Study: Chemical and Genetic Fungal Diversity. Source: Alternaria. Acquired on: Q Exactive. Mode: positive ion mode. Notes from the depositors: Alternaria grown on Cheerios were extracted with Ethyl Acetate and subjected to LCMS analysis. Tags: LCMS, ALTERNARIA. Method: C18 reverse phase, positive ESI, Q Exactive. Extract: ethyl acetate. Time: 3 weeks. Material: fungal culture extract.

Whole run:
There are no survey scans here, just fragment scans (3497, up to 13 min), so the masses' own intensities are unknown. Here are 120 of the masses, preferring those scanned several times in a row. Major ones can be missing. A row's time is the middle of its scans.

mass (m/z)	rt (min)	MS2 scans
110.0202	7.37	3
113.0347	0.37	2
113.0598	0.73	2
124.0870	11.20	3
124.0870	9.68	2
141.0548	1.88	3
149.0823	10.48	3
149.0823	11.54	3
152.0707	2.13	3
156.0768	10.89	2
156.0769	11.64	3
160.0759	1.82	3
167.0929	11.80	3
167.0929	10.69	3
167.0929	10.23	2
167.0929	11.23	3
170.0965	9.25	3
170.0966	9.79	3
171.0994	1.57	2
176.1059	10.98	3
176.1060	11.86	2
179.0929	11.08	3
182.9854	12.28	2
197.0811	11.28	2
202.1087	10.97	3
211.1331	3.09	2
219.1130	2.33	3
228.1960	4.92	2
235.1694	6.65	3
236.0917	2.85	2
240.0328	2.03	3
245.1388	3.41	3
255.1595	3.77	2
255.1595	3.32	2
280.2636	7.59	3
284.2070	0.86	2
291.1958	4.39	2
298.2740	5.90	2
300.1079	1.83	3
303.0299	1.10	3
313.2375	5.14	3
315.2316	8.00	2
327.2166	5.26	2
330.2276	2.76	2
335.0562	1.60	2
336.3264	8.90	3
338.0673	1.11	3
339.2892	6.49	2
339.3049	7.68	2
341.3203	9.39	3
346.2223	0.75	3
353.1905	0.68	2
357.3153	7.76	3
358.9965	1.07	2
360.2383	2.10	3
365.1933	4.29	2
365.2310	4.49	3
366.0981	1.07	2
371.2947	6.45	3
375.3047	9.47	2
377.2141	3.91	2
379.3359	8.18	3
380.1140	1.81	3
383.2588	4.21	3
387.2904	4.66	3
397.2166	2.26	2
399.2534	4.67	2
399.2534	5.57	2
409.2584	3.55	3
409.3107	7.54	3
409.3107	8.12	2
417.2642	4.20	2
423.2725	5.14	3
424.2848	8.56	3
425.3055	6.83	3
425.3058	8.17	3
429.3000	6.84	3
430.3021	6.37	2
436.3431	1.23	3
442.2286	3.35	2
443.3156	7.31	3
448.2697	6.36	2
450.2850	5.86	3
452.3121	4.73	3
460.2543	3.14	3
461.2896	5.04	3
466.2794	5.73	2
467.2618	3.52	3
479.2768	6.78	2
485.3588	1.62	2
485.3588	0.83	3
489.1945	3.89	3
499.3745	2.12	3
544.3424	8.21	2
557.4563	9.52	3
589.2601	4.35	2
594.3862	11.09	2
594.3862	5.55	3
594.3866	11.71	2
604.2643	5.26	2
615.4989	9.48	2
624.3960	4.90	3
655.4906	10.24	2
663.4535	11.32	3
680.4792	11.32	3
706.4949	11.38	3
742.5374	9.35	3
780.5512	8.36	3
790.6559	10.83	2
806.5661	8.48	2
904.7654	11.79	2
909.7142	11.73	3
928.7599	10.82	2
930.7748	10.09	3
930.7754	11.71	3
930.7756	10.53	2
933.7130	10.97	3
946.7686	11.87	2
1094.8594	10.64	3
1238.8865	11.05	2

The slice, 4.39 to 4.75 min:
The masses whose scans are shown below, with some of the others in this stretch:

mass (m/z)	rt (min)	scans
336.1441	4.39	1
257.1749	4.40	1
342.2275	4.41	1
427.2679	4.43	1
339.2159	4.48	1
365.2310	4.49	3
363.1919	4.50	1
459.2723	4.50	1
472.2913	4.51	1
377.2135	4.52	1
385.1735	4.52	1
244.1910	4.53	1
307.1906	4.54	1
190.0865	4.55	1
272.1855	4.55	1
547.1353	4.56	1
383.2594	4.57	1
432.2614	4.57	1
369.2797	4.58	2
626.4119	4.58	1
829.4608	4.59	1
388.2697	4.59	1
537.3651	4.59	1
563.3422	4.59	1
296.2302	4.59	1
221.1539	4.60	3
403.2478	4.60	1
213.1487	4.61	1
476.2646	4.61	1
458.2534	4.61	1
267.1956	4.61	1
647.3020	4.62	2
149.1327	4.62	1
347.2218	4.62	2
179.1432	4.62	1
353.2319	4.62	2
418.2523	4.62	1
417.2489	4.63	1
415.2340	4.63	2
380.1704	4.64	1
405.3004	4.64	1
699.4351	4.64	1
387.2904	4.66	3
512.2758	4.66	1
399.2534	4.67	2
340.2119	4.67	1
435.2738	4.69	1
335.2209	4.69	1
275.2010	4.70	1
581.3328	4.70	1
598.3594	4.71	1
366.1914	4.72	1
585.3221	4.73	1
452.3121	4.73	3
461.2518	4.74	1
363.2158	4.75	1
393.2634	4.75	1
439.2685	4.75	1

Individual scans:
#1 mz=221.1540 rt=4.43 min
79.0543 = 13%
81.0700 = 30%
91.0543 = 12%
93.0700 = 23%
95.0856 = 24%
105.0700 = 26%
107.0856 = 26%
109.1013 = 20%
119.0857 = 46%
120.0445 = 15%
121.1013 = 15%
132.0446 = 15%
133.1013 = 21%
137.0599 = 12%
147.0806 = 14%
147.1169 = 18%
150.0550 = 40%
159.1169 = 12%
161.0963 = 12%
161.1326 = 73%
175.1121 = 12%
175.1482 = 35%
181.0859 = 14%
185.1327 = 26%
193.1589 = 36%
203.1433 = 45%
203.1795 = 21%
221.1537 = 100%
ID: Assigned product ions: 203.1433 C14H19O+, 161.1326 C12H17+, 119.0857 C9H11+. Ion formula C14H21O2+; adduct and structure open.

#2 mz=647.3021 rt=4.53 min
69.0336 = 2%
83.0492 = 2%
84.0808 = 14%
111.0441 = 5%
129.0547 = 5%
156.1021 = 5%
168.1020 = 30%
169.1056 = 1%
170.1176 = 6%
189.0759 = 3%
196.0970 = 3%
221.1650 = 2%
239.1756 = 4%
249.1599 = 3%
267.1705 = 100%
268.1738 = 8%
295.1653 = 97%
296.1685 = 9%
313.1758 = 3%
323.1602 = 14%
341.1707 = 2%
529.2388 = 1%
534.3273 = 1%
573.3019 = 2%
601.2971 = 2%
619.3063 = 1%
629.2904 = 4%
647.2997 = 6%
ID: Low-mass fragments fit 170.1176 C9H16NO2+, 156.1021 C8H14NO2+, 111.0441 C6H7O2+, 84.0808 C5H10N+. Tentative formulas, best first: C33H47N2O9S+, score 0.09. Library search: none.

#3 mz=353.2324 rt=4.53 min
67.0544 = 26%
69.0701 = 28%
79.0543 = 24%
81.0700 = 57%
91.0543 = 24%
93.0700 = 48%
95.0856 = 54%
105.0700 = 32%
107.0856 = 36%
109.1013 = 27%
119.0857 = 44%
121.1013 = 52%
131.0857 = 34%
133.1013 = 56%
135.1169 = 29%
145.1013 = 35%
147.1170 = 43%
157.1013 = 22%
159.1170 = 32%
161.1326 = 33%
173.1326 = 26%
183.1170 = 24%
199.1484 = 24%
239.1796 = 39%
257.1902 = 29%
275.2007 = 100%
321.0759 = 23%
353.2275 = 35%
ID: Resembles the [M+H-H2O]+ spectrum of FA 18:2;O3 (m/z 311.2217); the precursor differs by +C2H2O. That gives C20H33O5+. Suggests an acetyl group added. The scaffold is a hypothesis.

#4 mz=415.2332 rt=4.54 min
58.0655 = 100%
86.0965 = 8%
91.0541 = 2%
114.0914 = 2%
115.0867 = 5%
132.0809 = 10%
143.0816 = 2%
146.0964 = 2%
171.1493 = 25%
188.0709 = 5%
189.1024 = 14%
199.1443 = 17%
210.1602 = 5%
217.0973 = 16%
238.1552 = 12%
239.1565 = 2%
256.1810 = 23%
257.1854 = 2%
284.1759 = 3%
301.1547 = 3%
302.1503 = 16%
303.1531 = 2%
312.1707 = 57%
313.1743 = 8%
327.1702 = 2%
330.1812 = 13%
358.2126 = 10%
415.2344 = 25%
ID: Neutral formula C22H30N4O4 ([M+H]+); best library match Tentoxin, SMILES CC(C)CC1NC(=O)C(C)N(C)C(=O)CNC(=O)C(=Cc2ccccc2)N(C)C1=O. Regioisomers cannot be ruled out by MS2.

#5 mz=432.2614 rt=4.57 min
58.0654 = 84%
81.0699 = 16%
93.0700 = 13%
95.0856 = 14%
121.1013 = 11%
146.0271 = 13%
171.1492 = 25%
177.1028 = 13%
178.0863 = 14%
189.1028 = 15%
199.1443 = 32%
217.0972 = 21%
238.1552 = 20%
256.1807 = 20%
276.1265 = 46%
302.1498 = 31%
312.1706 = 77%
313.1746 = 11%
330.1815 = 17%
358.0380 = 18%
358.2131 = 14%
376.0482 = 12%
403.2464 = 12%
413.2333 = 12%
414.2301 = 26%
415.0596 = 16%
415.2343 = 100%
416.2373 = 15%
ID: Losses from the precursor: NH3 to 415.2343. Tentatively Tentoxin, CC(C)CC1NC(=O)C(C)N(C)C(=O)CNC(=O)C(=Cc2ccccc2)N(C)C1=O or a related isomer (C22H30N4O4, [M+NH4]+).

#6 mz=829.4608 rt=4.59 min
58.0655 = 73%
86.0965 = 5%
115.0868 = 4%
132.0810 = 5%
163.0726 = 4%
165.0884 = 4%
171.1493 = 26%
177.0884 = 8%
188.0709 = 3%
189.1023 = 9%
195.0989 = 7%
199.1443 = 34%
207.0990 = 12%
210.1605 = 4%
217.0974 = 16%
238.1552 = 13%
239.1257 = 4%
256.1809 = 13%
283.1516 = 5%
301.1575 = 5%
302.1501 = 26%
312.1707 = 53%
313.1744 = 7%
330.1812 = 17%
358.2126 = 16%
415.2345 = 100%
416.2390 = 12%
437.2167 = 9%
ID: Appears at about the same time as scan 5, and together they fit one molecule, C22H30N4O4, as [M+NH4]+ there and [2M+H]+ here. So this ion is probably C44H61N8O8+.

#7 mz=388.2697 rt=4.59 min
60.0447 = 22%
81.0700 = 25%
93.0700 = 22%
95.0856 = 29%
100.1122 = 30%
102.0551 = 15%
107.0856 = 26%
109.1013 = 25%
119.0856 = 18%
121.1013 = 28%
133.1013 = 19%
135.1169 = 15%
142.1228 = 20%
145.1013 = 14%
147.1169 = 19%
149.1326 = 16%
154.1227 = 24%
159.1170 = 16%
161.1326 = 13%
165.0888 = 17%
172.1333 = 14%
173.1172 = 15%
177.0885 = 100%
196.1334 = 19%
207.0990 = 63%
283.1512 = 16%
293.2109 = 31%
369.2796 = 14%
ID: Tentative composition C20H38NO6+. Another ion of the same compound would help confirm this.

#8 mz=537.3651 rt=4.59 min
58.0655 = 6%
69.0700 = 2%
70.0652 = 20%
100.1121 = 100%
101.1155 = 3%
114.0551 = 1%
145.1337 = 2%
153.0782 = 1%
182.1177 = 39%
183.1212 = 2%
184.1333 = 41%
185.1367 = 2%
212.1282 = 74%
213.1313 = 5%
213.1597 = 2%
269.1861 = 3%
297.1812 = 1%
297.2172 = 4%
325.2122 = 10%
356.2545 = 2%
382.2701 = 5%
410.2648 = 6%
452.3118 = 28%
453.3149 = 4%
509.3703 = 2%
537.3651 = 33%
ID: Assigned ions: 212.1282 C11H18NO3+, 100.1121 C6H14N+. Ion C28H49N4O6+, likely [M+H]+ of C28H48N4O6; structure open. Class: Peptidomimetics.

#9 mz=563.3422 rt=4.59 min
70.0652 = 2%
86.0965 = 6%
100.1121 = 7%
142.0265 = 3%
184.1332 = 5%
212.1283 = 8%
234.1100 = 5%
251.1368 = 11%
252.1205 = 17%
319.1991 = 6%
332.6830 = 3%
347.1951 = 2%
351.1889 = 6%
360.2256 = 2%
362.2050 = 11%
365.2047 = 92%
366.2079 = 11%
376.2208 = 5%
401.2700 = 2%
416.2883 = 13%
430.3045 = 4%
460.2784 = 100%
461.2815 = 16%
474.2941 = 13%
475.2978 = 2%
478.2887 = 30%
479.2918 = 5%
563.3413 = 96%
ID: Fragment formulas: 478.2887 C23H41N3NaO6+, 460.2784 C23H39N3NaO5+, 252.1205 C11H19NNaO4+. Ion C27H48N4NaO7+, likely [M+Na]+ of C27H48N4O7; structure open.

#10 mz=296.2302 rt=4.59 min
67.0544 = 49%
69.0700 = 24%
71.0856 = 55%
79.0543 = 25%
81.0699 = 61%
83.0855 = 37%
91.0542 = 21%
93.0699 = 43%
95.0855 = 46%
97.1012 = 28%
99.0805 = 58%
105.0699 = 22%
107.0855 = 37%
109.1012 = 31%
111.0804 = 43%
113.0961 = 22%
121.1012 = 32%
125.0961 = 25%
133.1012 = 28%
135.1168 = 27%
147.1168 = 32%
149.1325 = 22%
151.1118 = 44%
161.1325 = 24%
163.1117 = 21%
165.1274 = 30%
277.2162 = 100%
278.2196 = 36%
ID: Tentatively the lipid FA 18:3;O (C18H30O3, [M+H]+). What was isolated is the M+1 isotope of that ion.

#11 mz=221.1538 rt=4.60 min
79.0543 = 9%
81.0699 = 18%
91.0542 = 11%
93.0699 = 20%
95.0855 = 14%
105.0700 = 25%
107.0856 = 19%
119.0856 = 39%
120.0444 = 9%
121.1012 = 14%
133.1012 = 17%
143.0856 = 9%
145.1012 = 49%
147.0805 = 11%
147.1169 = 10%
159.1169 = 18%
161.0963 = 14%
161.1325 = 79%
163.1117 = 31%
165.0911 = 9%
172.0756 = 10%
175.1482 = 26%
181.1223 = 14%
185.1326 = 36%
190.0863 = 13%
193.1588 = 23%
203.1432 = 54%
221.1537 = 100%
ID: Ion formula C14H21O2+; adduct and structure open.

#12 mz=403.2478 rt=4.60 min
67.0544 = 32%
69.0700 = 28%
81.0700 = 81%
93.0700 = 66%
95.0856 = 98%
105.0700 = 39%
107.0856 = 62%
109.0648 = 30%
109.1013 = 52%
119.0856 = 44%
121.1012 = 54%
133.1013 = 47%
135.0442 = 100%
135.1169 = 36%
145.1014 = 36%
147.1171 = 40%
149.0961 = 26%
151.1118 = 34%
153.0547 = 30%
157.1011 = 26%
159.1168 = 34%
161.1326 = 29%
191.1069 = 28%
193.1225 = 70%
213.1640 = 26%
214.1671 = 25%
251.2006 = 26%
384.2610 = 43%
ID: Peaks explained: 193.1225 C12H17O2+, 135.0442 C8H7O2+, 95.0856 C7H11+, 81.0700 C6H9+. Ion C24H35O5+, likely [M+H]+ of C24H34O5; structure open.

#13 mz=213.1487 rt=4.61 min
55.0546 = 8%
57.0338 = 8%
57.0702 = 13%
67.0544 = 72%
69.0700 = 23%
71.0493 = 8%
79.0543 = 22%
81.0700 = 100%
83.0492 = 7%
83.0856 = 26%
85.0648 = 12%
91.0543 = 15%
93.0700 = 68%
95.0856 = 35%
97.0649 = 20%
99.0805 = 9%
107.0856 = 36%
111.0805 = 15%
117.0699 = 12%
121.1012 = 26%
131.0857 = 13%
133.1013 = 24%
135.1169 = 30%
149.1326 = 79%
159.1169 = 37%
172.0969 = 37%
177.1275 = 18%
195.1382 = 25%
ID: Ion formula C12H21O3+; adduct and structure open.

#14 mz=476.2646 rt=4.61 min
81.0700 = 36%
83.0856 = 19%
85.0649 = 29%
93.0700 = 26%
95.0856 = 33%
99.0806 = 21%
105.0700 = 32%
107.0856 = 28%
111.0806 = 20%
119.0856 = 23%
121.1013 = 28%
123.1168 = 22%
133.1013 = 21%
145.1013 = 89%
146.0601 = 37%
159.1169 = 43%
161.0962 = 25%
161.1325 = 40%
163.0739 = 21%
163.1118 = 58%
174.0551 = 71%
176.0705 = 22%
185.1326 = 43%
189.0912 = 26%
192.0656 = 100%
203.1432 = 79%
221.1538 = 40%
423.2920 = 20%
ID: Tentative composition C26H38NO7+.

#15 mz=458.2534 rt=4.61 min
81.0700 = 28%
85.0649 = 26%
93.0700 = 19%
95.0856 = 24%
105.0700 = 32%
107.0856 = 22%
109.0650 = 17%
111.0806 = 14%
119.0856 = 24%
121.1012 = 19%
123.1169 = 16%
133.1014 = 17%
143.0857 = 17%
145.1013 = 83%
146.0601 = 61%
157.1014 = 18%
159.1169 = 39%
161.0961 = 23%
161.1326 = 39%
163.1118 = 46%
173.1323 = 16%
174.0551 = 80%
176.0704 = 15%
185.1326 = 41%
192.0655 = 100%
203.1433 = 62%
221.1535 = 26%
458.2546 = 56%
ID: Peaks explained: 203.1433 C14H19O+, 192.0655 C10H10NO3+, 174.0551 C10H8NO2+, 163.1118 C11H15O+, 146.0601 C9H8NO+, 145.1013 C11H13+. Ion formula C26H36NO6+; adduct and structure open.

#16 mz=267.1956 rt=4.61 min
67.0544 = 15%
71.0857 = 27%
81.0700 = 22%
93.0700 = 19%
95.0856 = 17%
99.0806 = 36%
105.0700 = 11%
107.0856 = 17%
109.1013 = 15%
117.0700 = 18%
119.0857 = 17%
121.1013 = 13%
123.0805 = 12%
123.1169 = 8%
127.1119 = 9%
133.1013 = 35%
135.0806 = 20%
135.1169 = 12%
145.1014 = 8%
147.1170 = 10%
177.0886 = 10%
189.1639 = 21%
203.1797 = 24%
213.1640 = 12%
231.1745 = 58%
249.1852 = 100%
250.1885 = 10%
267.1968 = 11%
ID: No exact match. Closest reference: FA 18:2;O ([M+H]+ 297.2424), shifted by -30.0470 (-C2H6). Ion C16H27O3+, neutral C16H26O3. The link is tentative.

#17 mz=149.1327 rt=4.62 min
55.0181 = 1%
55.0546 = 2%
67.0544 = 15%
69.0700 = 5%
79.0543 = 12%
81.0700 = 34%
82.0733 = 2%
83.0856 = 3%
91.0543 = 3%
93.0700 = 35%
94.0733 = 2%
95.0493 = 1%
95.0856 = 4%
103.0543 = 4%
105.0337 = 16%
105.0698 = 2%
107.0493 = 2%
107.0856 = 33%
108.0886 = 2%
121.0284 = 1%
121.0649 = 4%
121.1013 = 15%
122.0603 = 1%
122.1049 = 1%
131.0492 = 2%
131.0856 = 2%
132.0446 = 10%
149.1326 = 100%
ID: Ion formula C11H17+; adduct and structure open.

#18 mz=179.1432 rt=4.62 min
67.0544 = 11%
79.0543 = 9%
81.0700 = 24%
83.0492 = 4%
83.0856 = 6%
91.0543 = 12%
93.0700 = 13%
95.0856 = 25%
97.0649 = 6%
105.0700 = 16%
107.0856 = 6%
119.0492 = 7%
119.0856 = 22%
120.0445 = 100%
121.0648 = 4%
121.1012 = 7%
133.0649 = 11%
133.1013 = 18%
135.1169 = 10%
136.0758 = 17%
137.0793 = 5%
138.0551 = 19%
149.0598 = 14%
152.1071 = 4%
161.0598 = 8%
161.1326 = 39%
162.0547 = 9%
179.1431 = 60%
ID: Losses from the precursor: H2O to 161.1326. Ion formula C12H19O+; adduct and structure open.

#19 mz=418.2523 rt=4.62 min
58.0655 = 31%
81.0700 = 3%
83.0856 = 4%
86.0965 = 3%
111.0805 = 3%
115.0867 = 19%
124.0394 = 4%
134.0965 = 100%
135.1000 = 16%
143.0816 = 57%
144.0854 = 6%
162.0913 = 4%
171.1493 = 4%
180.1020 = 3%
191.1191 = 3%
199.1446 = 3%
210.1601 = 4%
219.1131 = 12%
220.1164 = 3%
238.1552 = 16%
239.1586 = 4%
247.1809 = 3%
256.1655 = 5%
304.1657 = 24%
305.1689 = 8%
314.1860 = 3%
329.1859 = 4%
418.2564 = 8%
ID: Ion C22H33N4O4+, likely [M+H]+ of C22H32N4O4; structure open. What was isolated is the M+1 isotope of that ion.

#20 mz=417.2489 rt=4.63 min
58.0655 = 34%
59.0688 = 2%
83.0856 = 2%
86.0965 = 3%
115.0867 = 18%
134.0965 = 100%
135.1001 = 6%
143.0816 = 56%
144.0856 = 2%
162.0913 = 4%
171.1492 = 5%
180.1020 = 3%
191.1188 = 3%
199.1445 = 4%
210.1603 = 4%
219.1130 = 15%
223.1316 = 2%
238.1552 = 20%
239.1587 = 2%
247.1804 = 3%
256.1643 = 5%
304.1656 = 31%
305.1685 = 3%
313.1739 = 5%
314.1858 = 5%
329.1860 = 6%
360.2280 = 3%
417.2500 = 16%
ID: Ion C22H33N4O4+, likely [M+H]+ of C22H32N4O4; structure open.
Ranked candidates for C22H32N4O4 [M+H]+: 0.14 CC(C)CC1N=C(O)C(C)N(C)C(=O)CN=C(O)C(Cc2ccccc2)N(C)C1=O; 0.03 CC(C)CC1NC(=O)C(Cc2ccccc2)N(C)C(=O)CNC(=O)C(C)N(C)C1=O (in silico); 0.83 not listed

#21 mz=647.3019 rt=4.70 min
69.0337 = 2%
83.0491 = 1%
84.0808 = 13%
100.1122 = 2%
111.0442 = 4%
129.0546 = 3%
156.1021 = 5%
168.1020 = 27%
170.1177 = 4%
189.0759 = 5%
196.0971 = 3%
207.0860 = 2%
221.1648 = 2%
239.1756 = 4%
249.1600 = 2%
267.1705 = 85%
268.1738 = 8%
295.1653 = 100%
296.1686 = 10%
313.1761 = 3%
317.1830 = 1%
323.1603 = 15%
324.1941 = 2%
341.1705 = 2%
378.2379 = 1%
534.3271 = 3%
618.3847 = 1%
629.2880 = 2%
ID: Low-mass fragments fit 156.1021 C8H14NO2+, 84.0808 C5H10N+. No formula scored well. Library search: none.

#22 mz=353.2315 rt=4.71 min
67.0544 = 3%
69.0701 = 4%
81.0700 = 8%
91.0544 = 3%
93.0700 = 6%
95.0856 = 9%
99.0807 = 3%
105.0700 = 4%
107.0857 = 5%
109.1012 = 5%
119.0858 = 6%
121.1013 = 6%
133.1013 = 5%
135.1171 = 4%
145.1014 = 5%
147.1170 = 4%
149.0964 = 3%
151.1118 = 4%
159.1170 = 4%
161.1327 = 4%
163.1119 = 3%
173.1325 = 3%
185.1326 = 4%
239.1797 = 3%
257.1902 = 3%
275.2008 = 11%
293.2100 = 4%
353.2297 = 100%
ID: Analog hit: FA 18:2;O3 | [M+H-H2O]+ | delta +42.0106 | +C2H2O. That gives C20H33O5+. Reads as an acetyl group added. The scaffold is a hypothesis.

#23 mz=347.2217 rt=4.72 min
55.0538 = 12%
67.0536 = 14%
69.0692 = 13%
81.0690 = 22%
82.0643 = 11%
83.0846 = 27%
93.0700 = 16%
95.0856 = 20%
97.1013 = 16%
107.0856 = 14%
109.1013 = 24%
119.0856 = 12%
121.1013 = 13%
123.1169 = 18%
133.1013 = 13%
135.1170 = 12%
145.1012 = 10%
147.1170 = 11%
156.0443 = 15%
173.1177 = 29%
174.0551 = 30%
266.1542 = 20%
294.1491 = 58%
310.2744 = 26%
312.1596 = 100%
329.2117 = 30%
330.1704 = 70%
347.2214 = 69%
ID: Losses from the precursor: H2O to 329.2117. Ion formula C21H31O4+; adduct and structure open.

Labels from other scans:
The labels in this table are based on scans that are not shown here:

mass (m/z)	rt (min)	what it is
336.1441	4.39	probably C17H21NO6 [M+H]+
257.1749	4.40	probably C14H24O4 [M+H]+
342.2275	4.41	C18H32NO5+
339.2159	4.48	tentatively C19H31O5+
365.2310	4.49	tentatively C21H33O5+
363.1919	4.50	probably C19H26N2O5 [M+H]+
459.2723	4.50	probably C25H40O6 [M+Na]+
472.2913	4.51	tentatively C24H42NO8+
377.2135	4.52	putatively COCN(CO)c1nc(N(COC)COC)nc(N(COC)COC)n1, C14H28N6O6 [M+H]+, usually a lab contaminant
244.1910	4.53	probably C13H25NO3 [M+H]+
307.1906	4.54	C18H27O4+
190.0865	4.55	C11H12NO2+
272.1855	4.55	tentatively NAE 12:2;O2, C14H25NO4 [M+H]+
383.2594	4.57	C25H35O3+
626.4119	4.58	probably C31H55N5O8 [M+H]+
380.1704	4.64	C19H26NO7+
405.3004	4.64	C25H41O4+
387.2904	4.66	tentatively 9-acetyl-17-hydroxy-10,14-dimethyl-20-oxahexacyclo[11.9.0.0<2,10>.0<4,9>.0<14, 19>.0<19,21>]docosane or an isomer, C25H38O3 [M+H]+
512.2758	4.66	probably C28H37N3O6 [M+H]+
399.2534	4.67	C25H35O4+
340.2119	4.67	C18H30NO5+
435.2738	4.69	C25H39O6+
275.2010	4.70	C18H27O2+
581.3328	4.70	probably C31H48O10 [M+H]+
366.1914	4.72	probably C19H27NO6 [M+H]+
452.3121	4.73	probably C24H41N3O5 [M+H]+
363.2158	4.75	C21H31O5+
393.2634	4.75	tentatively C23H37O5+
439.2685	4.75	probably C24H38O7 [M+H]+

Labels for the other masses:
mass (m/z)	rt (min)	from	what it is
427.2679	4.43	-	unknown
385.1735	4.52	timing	probably [M+Na]+ of the molecule that gives 363.1919 (C19H26N2O5)
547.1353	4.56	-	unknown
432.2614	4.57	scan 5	tentatively Tentoxin or an isomer, C22H30N4O4 [M+NH4]+
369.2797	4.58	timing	probably [M+H-H2O]+ of the molecule that gives 387.2904 (C25H38O3)
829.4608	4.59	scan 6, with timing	probably [2M+H]+ of the molecule that gives 432.2614 (tentatively Tentoxin or an isomer)
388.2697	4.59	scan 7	tentatively C20H38NO6+
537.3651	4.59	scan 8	probably C28H48N4O6 [M+H]+
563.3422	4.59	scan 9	probably C27H48N4O7 [M+Na]+
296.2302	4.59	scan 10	perhaps an isotope peak of C18H31O3+
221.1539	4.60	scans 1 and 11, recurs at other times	C14H21O2+ (perhaps background, or a peak's tail)
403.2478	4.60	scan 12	probably C24H34O5 [M+H]+
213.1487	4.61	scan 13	C12H21O3+
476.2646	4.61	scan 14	tentatively C26H38NO7+
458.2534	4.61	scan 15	C26H36NO6+
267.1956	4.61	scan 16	probably C16H26O3 [M+H]+
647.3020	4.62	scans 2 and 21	unknown
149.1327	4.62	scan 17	C11H17+
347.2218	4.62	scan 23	probably C21H31O4+
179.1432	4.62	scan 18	C12H19O+
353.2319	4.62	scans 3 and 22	C20H33O5+
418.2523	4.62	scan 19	perhaps an isotope peak of C22H33N4O4+
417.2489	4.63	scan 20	probably C22H32N4O4 [M+H]+
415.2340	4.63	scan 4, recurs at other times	putatively Tentoxin or an isomer, C22H30N4O4 [M+H]+ (perhaps background, or a peak's tail)
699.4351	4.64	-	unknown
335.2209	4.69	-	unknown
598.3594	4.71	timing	probably [M+NH4]+ of the molecule that gives 581.3328 (C31H48O10)
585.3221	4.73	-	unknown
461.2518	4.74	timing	probably [M+Na]+ of the molecule that gives 439.2685 (C24H38O7)

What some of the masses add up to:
- At 4.50 min, 2 masses probably come from one molecule, C19H26N2O5: 363.1919 [M+H]+ and 385.1735 [M+Na]+.
- At 4.57 min, 2 masses probably come from one molecule, tentatively Tentoxin or an isomer (C22H30N4O4): 432.2614 [M+NH4]+ and 829.4608 [2M+H]+.
- At 4.66 min, 2 masses probably come from one molecule, tentatively 9-acetyl-17-hydroxy-10,14-dimethyl-20-oxahexacyclo[11.9.0.0<2,10>.0<4,9>.0<14, 19>.0<19,21>]docosane or an isomer (C25H38O3): 387.2904 [M+H]+ and 369.2797 [M+H-H2O]+.
- At 4.70 min, 2 masses probably come from one molecule, C31H48O10: 581.3328 [M+H]+ and 598.3594 [M+NH4]+.
- At 4.75 min, 2 masses probably come from one molecule, C24H38O7: 439.2685 [M+H]+ and 461.2518 [M+Na]+.